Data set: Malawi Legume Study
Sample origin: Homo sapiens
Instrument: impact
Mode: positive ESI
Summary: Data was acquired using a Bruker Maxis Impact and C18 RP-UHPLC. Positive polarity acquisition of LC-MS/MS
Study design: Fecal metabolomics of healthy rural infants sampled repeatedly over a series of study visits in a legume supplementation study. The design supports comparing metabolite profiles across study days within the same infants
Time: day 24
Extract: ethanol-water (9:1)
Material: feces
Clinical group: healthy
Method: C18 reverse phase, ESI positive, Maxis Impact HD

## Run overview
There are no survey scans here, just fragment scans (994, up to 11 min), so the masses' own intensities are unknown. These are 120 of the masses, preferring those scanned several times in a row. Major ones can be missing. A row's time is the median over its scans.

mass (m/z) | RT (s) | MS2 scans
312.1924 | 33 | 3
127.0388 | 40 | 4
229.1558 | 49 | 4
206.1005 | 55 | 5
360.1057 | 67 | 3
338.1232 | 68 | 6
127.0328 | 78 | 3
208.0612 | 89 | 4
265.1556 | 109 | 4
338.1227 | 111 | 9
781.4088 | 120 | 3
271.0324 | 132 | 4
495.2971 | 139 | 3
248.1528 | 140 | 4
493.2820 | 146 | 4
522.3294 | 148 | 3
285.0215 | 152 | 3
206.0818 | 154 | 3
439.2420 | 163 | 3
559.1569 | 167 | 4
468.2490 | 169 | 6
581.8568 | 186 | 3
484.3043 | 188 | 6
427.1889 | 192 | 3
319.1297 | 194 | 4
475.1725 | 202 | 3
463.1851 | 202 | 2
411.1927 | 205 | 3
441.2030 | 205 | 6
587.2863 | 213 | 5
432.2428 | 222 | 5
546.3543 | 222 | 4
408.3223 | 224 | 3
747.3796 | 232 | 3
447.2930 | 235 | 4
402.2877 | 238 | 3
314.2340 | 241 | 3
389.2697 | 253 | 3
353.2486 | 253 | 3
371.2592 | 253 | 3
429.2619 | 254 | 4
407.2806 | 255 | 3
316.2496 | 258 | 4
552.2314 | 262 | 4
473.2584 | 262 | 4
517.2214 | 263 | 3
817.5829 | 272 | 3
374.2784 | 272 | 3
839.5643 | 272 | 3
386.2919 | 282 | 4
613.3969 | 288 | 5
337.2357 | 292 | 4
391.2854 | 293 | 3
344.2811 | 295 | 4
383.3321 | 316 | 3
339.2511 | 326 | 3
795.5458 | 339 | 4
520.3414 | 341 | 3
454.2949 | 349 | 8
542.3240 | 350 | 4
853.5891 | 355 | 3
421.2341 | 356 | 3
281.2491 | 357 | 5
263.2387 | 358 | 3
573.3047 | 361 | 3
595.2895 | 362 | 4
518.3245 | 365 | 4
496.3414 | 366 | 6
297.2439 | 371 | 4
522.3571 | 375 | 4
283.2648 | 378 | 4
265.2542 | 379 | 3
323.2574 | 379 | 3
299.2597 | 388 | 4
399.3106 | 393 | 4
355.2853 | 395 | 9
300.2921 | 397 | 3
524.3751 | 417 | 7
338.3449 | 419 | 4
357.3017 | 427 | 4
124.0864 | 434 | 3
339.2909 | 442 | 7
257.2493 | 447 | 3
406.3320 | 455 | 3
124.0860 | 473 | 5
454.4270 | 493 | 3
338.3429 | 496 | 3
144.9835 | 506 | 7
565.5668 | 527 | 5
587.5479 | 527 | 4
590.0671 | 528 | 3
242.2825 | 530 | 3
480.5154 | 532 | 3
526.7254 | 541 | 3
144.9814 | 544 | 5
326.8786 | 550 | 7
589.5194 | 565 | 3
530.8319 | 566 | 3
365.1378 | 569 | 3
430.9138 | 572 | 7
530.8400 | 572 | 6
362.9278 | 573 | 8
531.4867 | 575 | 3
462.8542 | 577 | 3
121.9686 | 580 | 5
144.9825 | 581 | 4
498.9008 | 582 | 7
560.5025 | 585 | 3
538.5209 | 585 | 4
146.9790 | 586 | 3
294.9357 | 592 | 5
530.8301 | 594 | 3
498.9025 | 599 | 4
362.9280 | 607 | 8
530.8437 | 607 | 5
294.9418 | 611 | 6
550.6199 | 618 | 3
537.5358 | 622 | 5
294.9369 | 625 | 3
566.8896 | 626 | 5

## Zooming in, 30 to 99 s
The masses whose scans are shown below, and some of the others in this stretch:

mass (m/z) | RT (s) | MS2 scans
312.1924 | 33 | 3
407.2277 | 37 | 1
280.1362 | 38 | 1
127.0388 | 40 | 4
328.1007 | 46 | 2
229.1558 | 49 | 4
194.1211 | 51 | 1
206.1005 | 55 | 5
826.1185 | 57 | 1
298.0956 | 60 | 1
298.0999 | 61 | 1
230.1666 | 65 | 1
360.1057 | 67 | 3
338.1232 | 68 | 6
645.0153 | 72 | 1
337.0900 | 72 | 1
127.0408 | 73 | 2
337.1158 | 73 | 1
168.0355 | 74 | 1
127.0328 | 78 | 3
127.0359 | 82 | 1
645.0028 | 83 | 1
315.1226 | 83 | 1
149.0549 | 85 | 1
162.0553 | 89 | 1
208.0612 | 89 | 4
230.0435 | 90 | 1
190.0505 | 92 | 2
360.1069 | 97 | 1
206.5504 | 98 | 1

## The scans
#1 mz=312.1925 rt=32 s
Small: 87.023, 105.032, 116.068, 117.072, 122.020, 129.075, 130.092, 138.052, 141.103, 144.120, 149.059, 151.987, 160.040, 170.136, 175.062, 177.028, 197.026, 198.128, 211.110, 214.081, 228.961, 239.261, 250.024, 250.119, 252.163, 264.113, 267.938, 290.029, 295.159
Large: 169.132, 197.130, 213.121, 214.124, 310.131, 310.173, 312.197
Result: Tentative composition C15H26N3O4+.

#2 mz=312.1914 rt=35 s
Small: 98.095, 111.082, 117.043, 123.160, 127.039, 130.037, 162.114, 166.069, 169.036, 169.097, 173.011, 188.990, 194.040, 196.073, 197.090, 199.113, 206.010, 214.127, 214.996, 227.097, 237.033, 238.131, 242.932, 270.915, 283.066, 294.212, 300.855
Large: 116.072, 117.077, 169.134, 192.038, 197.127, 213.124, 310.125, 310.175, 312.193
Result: [M+H]+ of C15H25N3O4; probably Val-pro-pro, CC(C)C(N)C(=O)N1CCCC1C(=O)N1CCCC1C(=O)O or a near isomer. (p = 0.71)

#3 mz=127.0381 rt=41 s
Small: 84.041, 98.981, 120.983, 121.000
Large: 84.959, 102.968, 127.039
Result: Reads as inorganic or metal-containing ion. (p = 0.80)

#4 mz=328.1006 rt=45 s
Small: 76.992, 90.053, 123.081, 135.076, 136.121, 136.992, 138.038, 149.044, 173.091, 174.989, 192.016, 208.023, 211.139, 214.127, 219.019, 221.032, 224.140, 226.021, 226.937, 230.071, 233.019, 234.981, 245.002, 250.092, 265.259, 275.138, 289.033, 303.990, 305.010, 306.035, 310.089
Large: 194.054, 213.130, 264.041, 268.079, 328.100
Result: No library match. No confident formula. Neutral losses: H2O to 310.089, C2H4O2 to 268.079.

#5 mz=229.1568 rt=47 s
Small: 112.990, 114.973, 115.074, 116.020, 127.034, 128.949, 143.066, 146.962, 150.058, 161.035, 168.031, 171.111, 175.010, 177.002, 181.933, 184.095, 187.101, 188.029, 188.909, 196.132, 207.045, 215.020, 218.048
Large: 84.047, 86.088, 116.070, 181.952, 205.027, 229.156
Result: Ion formula C11H21N2O3+; adduct and structure open. A better scan would help confirm this.

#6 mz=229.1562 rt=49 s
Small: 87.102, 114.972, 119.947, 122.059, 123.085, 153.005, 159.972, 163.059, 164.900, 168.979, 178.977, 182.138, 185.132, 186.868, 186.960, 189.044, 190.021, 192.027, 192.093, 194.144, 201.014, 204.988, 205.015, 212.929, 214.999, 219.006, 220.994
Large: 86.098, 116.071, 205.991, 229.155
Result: Tentative composition C11H21N2O3+. (p = 0.61). Class: Carboxylic acids and derivatives.
Candidates for C11H20N2O3 [M+H]+, with the chance of each: H-Ile-Pro-OH, CCC(C)C(N)C(=O)N1CCCC1C(=O)O (7%) | Leucylproline, CC(C)CC(N)C(=O)N1CCCC1C(=O)O (4%) | none of these (89%)

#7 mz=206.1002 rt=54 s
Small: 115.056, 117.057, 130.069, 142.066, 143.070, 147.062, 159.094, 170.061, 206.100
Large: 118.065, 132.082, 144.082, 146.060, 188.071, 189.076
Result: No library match. No confident formula. Small ions: 144.082 C10H10N+, 132.082 C9H10N+, 118.065 C8H8N+.

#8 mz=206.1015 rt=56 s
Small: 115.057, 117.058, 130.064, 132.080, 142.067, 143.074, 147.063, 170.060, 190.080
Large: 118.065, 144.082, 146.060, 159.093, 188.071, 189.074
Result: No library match. No confident formula. Small ions: 144.082 C10H10N+, 118.065 C8H8N+.

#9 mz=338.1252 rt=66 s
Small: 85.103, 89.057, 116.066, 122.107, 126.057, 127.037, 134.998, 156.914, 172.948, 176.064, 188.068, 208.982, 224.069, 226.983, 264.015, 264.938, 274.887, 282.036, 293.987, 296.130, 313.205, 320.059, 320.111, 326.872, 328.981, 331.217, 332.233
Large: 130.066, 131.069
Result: Likely formula C16H19NO7 ([M+H]+, ion C16H20NO7+). A better scan would help confirm this. (p = 0.86).
Candidates for C16H19NO7 [M+H]+, with the chance of each: 1-DL-(Indole-3-acetyl)-myo-inositol, O=C(Cc1c[nH]c2ccccc12)OC1C(O)C(O)C(O)C(O)C1O (21%) | Iaa-glucose, O=C(Cc1c[nH]c2ccccc12)OC1OC(CO)C(O)C(O)C1O (12%) | none of these (67%)

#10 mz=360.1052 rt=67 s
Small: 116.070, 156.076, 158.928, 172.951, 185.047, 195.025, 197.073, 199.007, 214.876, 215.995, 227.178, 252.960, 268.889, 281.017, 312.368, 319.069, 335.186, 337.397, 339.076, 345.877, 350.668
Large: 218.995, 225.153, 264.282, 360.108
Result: Elutes with scan 9, and together they fit one molecule, C16H19NO7, as [M+H]+ there and [M+Na]+ here. The ion is then C16H19NNaO7+.

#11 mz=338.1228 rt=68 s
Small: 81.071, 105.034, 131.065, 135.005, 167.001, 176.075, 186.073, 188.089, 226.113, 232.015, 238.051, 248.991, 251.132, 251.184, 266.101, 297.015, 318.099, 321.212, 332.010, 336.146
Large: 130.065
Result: Tentative composition C16H20NO7+. A better scan would help confirm this. (p = 0.74)

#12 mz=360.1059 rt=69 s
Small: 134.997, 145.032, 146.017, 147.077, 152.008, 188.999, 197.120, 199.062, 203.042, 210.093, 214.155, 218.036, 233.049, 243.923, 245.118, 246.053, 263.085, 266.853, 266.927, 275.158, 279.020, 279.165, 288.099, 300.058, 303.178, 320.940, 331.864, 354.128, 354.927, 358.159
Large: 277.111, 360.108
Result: Comes out with scan 9, and the two masses fit one molecule, C16H19NO7, as [M+H]+ there and [M+Na]+ here. The ion is then C16H19NNaO7+.

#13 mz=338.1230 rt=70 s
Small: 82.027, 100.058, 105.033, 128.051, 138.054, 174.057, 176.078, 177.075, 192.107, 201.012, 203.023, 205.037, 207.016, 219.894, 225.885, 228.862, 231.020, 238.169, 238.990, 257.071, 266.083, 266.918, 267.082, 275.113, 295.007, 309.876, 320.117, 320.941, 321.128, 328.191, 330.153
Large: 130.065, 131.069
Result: Tentative composition C16H20NO7+. (p = 0.55)

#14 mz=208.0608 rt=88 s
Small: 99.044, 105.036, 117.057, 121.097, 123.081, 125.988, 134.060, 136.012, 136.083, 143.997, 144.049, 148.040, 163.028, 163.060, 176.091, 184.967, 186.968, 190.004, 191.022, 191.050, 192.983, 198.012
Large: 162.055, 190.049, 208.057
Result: Likely formula C10H9NO4 ([M+H]+, ion C10H10NO4+). A better scan would help confirm this. (p = 0.88)

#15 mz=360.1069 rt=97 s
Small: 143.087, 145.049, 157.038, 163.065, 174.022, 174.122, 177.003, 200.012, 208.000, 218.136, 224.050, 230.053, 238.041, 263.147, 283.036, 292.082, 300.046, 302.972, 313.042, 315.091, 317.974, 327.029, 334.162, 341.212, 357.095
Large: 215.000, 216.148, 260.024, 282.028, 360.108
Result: Tentative composition C16H19NNaO7+. This ion alone may not settle the call.

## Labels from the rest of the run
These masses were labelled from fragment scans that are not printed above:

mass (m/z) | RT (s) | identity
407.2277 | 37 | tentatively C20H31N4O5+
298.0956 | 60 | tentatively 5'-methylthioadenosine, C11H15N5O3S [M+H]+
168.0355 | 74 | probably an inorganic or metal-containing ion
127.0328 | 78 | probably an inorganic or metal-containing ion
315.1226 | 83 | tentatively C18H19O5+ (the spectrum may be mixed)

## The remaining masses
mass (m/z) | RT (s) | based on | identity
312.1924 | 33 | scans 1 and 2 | likely Val-pro-pro or an isomer, C15H25N3O4 [M+H]+
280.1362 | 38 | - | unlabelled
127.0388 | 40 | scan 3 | probably an inorganic or metal-containing ion
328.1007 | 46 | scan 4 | unlabelled
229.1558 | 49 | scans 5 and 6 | probably C11H21N2O3+
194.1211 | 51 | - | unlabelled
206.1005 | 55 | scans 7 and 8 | unlabelled
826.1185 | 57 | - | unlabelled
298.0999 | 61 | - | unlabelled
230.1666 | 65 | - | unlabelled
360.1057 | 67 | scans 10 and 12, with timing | probably [M+Na]+ of the molecule that gives 338.1232 (C16H19NO7)
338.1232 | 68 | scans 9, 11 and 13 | probably C16H19NO7 [M+H]+
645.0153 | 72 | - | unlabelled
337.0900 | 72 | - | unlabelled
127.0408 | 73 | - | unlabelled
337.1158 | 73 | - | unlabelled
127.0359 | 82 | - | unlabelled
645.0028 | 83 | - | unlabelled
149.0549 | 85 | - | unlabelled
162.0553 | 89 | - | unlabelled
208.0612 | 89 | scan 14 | probably C10H9NO4 [M+H]+
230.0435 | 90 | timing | probably [M+Na]+ of the molecule that gives 208.0612 (C10H9NO4)
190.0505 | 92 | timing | probably [M+H-H2O]+ of the molecule that gives 208.0612 (C10H9NO4)
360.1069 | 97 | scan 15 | tentatively C16H19NNaO7+
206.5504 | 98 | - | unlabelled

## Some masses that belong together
- At 68 s, 2 masses probably come from one molecule, C16H19NO7: 338.1232 [M+H]+ and 360.1057 [M+Na]+.
- At 89 s, 3 masses probably come from one molecule, C10H9NO4: 208.0612 [M+H]+, 230.0435 [M+Na]+ and 190.0505 [M+H-H2O]+.